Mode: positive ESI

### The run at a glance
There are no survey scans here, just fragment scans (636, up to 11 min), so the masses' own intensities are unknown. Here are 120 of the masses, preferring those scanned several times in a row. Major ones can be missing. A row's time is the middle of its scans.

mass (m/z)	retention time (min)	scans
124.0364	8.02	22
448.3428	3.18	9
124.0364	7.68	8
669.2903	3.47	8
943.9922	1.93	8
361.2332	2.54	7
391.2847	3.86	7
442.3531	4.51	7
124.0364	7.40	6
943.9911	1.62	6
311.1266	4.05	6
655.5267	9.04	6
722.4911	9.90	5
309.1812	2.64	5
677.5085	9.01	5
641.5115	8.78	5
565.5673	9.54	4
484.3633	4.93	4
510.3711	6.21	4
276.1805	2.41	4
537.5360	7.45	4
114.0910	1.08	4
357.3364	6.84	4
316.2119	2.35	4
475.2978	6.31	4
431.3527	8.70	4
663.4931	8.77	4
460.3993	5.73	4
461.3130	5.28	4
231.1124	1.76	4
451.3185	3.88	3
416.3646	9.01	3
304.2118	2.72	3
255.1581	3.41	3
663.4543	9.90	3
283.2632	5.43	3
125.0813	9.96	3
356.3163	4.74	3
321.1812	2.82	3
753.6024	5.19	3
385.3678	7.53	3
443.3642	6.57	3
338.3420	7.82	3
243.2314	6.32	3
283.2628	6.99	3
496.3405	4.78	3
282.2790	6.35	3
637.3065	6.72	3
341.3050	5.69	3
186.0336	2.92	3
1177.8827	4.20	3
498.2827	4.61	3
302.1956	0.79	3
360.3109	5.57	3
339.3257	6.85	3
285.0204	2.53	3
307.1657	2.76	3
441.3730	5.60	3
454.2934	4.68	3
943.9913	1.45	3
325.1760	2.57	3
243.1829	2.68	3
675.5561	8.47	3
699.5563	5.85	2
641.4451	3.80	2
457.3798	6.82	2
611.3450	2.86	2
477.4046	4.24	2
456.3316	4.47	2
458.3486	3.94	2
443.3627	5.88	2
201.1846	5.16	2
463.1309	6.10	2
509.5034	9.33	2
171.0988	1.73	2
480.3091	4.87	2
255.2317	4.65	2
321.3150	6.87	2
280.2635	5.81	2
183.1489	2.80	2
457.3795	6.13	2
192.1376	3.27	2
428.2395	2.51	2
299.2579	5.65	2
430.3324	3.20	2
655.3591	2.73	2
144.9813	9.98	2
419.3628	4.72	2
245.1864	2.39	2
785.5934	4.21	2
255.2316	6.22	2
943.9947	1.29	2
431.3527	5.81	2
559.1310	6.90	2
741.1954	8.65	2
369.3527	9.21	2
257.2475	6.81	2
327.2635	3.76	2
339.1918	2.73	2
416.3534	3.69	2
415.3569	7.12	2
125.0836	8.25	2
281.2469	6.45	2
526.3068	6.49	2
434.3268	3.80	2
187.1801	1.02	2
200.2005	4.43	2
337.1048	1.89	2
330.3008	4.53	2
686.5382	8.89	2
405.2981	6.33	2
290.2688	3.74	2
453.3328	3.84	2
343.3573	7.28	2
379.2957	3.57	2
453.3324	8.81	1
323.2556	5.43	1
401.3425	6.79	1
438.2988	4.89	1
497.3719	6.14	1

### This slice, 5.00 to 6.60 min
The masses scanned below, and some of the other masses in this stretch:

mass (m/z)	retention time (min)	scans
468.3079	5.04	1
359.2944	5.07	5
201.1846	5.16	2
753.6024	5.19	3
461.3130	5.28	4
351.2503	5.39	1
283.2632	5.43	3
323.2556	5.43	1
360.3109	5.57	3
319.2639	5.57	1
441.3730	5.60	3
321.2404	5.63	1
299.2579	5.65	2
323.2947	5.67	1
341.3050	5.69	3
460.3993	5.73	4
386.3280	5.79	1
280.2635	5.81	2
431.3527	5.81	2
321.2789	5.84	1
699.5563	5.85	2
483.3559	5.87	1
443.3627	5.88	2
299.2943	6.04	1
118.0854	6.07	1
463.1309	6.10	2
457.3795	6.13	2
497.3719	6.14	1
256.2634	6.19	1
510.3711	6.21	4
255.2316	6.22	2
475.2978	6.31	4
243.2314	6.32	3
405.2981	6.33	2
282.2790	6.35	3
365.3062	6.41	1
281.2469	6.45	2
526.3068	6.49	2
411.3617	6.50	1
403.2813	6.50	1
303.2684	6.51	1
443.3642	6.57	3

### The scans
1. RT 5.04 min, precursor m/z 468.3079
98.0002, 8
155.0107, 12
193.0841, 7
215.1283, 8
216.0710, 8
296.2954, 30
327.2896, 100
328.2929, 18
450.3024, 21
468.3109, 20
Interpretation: lysophosphatidylethanolamine; LPE 17:0; C22H46NO7P; [M+H]+. Branching and the place of the chain on the backbone are not determined.
Peaks:
  468.3109 = C22H47NO7P+ (precursor)
  327.2896 = C20H39O3+
  296.2954 = C19H38NO+
  215.1283 = C11H19O4+
  155.0107 = C3H8O5P+

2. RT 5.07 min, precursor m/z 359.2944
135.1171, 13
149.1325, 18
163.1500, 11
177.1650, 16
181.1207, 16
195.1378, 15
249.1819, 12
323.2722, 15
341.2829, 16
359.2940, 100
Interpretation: [M+H-H2O]+ of C24H40O3; a weak lead is Lithocholic acid, CC(CCC(=O)O)C1CCC2C3CCC4CC(O)CCC4(C)C3CCC12C or something close to it.

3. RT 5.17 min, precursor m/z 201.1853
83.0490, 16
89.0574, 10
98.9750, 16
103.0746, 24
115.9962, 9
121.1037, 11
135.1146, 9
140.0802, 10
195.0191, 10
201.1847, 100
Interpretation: C12H25O2+; most likely C12H24O2 as [M+H]+. No structure assigned.

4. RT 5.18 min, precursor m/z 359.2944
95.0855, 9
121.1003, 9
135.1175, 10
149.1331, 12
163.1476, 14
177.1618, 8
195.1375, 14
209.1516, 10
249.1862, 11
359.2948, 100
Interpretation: [M+H-H2O]+ of C24H40O3; best candidate, uncertain: Lithocholic acid, CC(CCC(=O)O)C1CCC2C3CCC4CC(O)CCC4(C)C3CCC12C. Estimated probability 0.52.
Peaks:
  359.2948 = C24H39O2+ (precursor)
  249.1862 = C16H25O2+
  195.1375 = C12H19O2+
  163.1476 = C12H19+
  149.1331 = C11H17+
  135.1175 = C10H15+
  121.1003 = C9H13+
  95.0855 = C7H11+
Structure candidates for C24H40O3 [M+H-H2O]+, most likely first:
  0.52 Lithocholic acid, CC(CCC(=O)O)C1CCC2C3CCC4CC(O)CCC4(C)C3CCC12C
  0.04 CC(CCC(=O)O)C1CCC2C3CCC4(O)CCCCC4(C)C3CCC12C
  0.04 CC(CCC(=O)O)C1CCC2C3CCC4CCCC(O)C4(C)C3CCC12C
  0.40 other

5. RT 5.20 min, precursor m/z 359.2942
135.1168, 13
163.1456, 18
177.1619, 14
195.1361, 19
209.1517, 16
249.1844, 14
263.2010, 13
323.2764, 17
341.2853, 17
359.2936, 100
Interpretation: Composition C24H39O2+; not identified further. A better scan would help confirm this.

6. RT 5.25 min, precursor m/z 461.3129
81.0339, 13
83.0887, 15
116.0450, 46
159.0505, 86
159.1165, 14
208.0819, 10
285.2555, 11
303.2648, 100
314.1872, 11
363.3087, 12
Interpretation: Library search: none. Formula candidates: C25H41N4O4+ 0.09. Fragments with one fitting formula: 159.1165 C12H15+, 81.0339 C5H5O+.

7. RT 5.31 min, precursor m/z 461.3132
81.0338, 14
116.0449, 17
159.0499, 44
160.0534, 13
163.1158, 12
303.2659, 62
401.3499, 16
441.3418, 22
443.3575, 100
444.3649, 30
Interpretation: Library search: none. No confident formula. Fragments with one fitting formula: 81.0338 C5H5O+.

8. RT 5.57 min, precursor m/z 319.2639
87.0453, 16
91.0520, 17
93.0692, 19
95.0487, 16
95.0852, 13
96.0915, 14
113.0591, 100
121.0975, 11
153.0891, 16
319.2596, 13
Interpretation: Composition C21H35O2+; not identified further. Estimated probability 0.92.
Peaks:
  319.2596 = C21H35O2+ (precursor)
  113.0591 = C6H9O2+
  95.0852 = C7H11+
  95.0487 = C6H7O+
  93.0692 = C7H9+
Structure candidates for C21H34O2 [M+H]+, most likely first:
  0.08 5alpha-pregnan-20beta-ol-3-one, CC(O)C1CCC2C3CCC4CC(=O)CCC4(C)C3CCC12C
  0.05 CCOC(=O)C=C(CC=C(C)C)CCC=C(C)CCC=C(C)C
  0.05 Pregn-4-ene-3,20-diol, CC(O)C1CCC2C3CCC4=CC(O)CCC4(C)C3CCC12C
  0.82 other

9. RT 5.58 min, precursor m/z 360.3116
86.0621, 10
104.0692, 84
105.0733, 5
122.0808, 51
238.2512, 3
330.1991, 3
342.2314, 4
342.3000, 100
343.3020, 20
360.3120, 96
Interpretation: C20H42NO4+; most likely C20H41NO4 as [M+H]+. No structure assigned. A better scan would help confirm this. Estimated probability 0.73.
Peaks:
  360.3120 = C20H42NO4+ (precursor)
  342.3000 = C20H40NO3+ (H2O lost)
  122.0808 = C4H12NO3+

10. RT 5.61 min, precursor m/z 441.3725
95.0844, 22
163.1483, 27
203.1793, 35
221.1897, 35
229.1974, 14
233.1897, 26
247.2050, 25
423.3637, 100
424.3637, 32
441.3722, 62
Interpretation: Composition C30H49O2+; not identified further. Estimated probability 1.00.
Peaks:
  441.3722 = C30H49O2+ (precursor)
  423.3637 = C30H47O+ (H2O lost)
  247.2050 = C17H27O+
  233.1897 = C16H25O+
  221.1897 = C15H25O+
  203.1793 = C15H23+
  163.1483 = C12H19+
  95.0844 = C7H11+

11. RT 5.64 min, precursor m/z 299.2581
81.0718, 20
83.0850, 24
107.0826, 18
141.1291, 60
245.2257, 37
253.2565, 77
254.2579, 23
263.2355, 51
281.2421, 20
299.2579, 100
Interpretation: Composition C18H35O3+; not identified further. A better scan would help confirm this.

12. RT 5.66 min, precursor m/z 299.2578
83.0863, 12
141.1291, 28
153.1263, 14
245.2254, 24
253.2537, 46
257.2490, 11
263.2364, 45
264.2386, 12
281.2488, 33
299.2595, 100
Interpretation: Composition C18H35O3+; not identified further. Estimated probability 0.99.
Peaks:
  299.2595 = C18H35O3+ (precursor)
  281.2488 = C18H33O2+ (H2O lost)
  263.2364 = C18H31O+ (2 H2O lost)
  257.2490 = C16H33O2+ (C2H2O lost)
  253.2537 = C17H33O+ (CH2O2 lost)
  245.2254 = C18H29+ (3 H2O lost)
  153.1263 = C10H17O+
  83.0863 = C6H11+
Structure candidates for C18H34O3 [M+H]+, most likely first:
  0.11 FA 18:1+1O, CCCCCCCCC1OC1CCCCCCCC(=O)O
  0.89 other

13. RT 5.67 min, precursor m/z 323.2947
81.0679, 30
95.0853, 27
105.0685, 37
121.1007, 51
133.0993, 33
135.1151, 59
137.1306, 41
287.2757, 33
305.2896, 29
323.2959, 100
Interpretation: Best ion formula, uncertain: C21H39O2+. Another ion of the same compound would help confirm this. Much of the strong signal is not assigned to this ion.

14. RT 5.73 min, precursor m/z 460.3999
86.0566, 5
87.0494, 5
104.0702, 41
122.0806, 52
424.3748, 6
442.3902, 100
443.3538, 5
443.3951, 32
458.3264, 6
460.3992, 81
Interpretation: Tentatively the lipid Cer 26:0;O4 (C26H53NO5, [M+H]+). A better scan would help confirm this. Estimated probability 0.69.
Peaks:
  460.3992 = C26H54NO5+ (precursor)
  442.3902 = C26H52NO4+ (H2O lost)
  122.0806 = C4H12NO3+
  104.0702 = C4H10NO2+

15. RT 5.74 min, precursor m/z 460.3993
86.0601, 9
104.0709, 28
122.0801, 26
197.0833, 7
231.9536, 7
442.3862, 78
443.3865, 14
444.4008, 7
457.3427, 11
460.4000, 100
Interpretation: Best ion formula, uncertain: C26H54NO5+. Estimated probability 0.53.
Peaks:
  460.4000 = C26H54NO5+ (precursor)
  442.3862 = C26H52NO4+ (H2O lost)
  122.0801 = C4H12NO3+
  104.0709 = C4H10NO2+
  86.0601 = C4H8NO+

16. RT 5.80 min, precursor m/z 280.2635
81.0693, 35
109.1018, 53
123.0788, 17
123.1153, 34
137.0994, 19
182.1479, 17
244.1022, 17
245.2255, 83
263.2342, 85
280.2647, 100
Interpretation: Composition C18H34NO+; not identified further.

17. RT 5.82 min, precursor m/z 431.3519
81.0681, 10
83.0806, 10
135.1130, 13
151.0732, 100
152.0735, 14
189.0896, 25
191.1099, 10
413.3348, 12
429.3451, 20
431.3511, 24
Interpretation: Best ion formula, uncertain: C28H47O3+. Much of the strong signal is not assigned to this ion.

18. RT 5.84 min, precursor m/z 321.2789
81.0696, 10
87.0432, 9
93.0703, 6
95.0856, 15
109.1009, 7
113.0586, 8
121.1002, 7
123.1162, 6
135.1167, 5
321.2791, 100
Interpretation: Composition C21H37O2+; not identified further. Estimated probability 1.00.
Peaks:
  321.2791 = C21H37O2+ (precursor)
  135.1167 = C10H15+
  123.1162 = C9H15+
  121.1002 = C9H13+
  113.0586 = C6H9O2+
  109.1009 = C8H13+
  95.0856 = C7H11+
  93.0703 = C7H9+
  87.0432 = C4H7O2+
  81.0696 = C6H9+

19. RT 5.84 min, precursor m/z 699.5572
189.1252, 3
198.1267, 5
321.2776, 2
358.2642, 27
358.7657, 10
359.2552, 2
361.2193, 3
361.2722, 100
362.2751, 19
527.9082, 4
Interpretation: Best ion formula, uncertain: C42H76NaO6+. Estimated probability 0.58.

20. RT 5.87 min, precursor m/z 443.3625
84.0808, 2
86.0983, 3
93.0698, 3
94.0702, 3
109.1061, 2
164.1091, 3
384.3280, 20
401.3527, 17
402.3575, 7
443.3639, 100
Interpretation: Best ion formula, uncertain: C28H47N2O2+. Estimated probability 0.55.
Peaks:
  443.3639 = C28H47N2O2+ (precursor)
  401.3527 = C26H45N2O+ (C2H2O lost)
  384.3280 = C26H42NO+ (C2H5NO lost)
  93.0698 = C7H9+
  84.0808 = C5H10N+

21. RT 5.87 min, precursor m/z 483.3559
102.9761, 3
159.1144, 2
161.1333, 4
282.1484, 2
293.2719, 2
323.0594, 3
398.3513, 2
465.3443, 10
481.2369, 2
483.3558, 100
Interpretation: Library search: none. Formula candidates: C30H47N2O3+ 0.55; C28H48N2NaO3+ 0.12. If right, neutral C30H46N2O3, [M+H]+. Under C30H47N2O3+: fragments: 465.3443 C30H45N2O2+, 282.1484 C18H20NO2+, 161.1333 C12H17+. Mass differences fit H2O to 465.3443.

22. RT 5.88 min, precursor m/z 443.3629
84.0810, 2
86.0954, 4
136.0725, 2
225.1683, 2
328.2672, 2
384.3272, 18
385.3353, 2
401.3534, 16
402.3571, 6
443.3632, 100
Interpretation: Best ion formula, uncertain: C28H47N2O2+. Estimated probability 0.77.
Peaks:
  443.3632 = C28H47N2O2+ (precursor)
  401.3534 = C26H45N2O+ (C2H2O lost)
  385.3353 = C26H43NO+•
  384.3272 = C26H42NO+ (C2H5NO lost)
  86.0954 = C5H12N+
  84.0810 = C5H10N+

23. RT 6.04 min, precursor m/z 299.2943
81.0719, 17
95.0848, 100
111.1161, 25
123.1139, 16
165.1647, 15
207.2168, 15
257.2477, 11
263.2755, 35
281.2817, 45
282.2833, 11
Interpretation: Composition C19H39O2+; not identified further. Estimated probability 0.99.
Peaks:
  281.2817 = C19H37O+ (H2O lost)
  257.2477 = C16H33O2+ (C3H6 lost)
  111.1161 = C8H15+
  95.0848 = C7H11+

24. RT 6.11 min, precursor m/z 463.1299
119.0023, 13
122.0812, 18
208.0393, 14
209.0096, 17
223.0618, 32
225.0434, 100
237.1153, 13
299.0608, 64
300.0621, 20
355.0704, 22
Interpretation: Likely siloxane background ion. Estimated probability 0.79.

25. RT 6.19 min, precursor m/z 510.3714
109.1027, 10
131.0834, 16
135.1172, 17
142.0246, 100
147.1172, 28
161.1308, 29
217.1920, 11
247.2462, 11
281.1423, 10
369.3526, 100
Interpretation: Composition C29H53NO4P+; not identified further.

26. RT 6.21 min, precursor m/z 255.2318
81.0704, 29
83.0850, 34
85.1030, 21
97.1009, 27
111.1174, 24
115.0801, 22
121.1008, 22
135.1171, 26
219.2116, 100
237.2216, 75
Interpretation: Composition C16H31O2+; not identified further. Estimated probability 1.00.
Peaks:
  237.2216 = C16H29O+ (H2O lost)
  219.2116 = C16H27+ (2 H2O lost)
  135.1171 = C10H15+
  121.1008 = C9H13+
  111.1174 = C8H15+
  97.1009 = C7H13+
  83.0850 = C6H11+
  81.0704 = C6H9+

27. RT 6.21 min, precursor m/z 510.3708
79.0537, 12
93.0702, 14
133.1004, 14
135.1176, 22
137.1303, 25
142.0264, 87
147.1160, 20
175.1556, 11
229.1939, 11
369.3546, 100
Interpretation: Best ion formula, uncertain: C29H53NO4P+. Estimated probability 0.83.
Peaks:
  229.1939 = C17H25+
  147.1160 = C11H15+
  142.0264 = C2H9NO4P+
  135.1176 = C10H15+
  133.1004 = C10H13+
  93.0702 = C7H9+
  79.0537 = C6H7+

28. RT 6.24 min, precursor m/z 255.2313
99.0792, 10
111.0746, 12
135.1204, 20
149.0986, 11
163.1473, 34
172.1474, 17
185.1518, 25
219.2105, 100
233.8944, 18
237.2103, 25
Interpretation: C16H31O2+; most likely C16H30O2 as [M+H]+. No structure assigned.

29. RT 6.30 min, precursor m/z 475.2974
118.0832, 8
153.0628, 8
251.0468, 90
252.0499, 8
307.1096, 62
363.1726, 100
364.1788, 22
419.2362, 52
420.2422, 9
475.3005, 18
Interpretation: C28H44O4P+; most likely C28H43O4P as [M+H]+. No structure assigned. Estimated probability 0.87.
Peaks:
  475.3005 = C28H44O4P+ (precursor)
  419.2362 = C24H36O4P+ (C4H8 lost)
  363.1726 = C20H28O4P+
  307.1096 = C16H20O4P+
  251.0468 = C12H12O4P+

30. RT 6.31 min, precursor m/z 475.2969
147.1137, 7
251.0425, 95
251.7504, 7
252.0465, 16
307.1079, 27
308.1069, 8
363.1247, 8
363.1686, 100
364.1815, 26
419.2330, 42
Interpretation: Composition C28H44O4P+; not identified further. A better scan would help confirm this.

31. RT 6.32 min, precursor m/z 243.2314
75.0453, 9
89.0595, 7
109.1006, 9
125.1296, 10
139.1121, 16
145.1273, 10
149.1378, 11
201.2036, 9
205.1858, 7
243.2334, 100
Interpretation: C15H31O2+; most likely C15H30O2 as [M+H]+. No structure assigned.

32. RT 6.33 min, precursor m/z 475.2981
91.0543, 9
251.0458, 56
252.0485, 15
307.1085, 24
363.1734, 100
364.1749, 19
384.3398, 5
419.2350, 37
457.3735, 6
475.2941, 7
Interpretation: C28H44O4P+; most likely C28H43O4P as [M+H]+. No structure assigned. Estimated probability 0.85.
Peaks:
  475.2941 = C28H44O4P+ (precursor)
  419.2350 = C24H36O4P+ (C4H8 lost)
  363.1734 = C20H28O4P+
  307.1085 = C16H20O4P+
  251.0458 = C12H12O4P+
  91.0543 = C7H7+

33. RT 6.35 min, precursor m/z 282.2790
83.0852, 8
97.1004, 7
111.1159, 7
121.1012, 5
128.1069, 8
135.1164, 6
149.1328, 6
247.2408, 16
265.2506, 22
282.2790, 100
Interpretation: Tentatively the lipid FA 18:1 amide (C18H35NO, [M+H]+). Estimated probability 0.54.
Peaks:
  282.2790 = C18H36NO+ (precursor)
  265.2506 = C18H33O+ (NH3 lost)
  247.2408 = C18H31+ (H2O + NH3 lost)
  149.1328 = C11H17+
  135.1164 = C10H15+
  128.1069 = C7H14NO+
  121.1012 = C9H13+
  111.1159 = C8H15+
  97.1004 = C7H13+
  83.0852 = C6H11+

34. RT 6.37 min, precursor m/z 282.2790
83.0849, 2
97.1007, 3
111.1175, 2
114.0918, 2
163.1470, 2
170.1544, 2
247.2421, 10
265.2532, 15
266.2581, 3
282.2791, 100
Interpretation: Tentatively the lipid FA 18:1 amide (C18H35NO, [M+H]+). Estimated probability 0.55.
Peaks:
  282.2791 = C18H36NO+ (precursor)
  265.2532 = C18H33O+ (NH3 lost)
  247.2421 = C18H31+ (H2O + NH3 lost)
  170.1544 = C10H20NO+
  114.0918 = C6H12NO+
  111.1175 = C8H15+
  97.1007 = C7H13+
  83.0849 = C6H11+

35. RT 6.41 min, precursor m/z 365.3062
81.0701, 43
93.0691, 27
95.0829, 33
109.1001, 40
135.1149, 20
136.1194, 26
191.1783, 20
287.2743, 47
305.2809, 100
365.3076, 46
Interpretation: Composition C23H41O3+; not identified further.

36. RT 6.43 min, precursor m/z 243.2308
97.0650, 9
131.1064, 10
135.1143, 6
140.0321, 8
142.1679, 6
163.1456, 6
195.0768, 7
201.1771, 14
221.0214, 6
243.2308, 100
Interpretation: Best ion formula, uncertain: C15H31O2+. A better scan would help confirm this.

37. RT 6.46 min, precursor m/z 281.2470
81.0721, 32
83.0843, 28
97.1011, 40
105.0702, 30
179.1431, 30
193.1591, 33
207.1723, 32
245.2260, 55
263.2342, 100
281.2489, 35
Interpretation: Composition C18H33O2+; not identified further.

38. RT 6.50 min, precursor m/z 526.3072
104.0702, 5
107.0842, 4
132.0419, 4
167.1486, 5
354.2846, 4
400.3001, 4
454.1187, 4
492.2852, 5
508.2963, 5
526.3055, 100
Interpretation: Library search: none. No confident formula. Mass differences fit H2O to 508.2963. Fragments with one fitting formula: 104.0702 C4H10NO2+.

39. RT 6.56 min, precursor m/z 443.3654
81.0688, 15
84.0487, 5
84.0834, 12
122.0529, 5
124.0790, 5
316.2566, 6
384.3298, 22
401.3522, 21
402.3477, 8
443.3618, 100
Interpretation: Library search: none. No confident formula. Mass differences fit C2H2O to 401.3522.

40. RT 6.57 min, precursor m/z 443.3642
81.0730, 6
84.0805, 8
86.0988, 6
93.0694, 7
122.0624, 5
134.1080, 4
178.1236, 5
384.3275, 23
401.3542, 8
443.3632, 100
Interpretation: Best ion formula, uncertain: C28H47N2O2+. Estimated probability 0.55.
Peaks:
  443.3632 = C28H47N2O2+ (precursor)
  401.3542 = C26H45N2O+ (C2H2O lost)
  384.3275 = C26H42NO+ (C2H5NO lost)
  178.1236 = C11H16NO+
  134.1080 = C10H14+•
  93.0694 = C7H9+
  84.0805 = C5H10N+

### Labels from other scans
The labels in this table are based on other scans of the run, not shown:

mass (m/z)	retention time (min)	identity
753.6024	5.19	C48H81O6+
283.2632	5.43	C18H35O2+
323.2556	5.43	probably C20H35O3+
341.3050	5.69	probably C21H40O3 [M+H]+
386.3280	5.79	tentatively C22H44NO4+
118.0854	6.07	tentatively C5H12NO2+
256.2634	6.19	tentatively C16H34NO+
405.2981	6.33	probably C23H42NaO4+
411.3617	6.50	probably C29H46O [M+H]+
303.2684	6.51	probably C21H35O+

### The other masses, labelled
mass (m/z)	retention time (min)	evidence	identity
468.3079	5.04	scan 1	LPE 17:0, C22H46NO7P [M+H]+
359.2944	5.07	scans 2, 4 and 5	tentatively Lithocholic acid or an isomer, C24H40O3 [M+H-H2O]+
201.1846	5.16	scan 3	probably C12H24O2 [M+H]+
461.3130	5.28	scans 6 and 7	not assigned
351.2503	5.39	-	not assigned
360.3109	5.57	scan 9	probably C20H41NO4 [M+H]+
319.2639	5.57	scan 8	C21H35O2+
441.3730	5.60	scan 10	C30H49O2+
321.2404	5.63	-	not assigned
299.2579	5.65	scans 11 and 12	probably C18H35O3+
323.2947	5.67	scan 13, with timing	probably [M+H-H2O]+ of the molecule that gives 341.3050 (C21H40O3)
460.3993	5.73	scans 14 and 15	tentatively Cer 26:0;O4, C26H53NO5 [M+H]+
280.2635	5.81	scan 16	probably C18H34NO+
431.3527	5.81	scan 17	tentatively C28H47O3+ (the spectrum may be mixed)
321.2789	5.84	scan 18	C21H37O2+
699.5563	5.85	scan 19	tentatively C42H76NaO6+
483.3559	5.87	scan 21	not assigned
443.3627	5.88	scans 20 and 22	tentatively C28H47N2O2+
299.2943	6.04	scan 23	C19H39O2+
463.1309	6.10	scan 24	probably a siloxane background ion
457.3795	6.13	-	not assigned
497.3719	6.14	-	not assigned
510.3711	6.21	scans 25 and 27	probably C29H53NO4P+
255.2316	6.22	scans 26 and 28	probably C16H30O2 [M+H]+
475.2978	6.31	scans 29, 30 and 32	probably C28H43O4P [M+H]+
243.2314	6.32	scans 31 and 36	probably C15H30O2 [M+H]+
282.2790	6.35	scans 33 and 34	tentatively FA 18:1 amide, C18H35NO [M+H]+, usually a lab contaminant
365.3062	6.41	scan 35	probably C23H41O3+
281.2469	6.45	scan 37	probably C18H33O2+
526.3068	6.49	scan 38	not assigned
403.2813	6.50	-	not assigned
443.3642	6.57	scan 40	tentatively C28H47N2O2+

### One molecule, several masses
- At 5.69 min, 2 masses probably come from one molecule, C21H40O3: 341.3050 [M+H]+ and 323.2947 [M+H-H2O]+.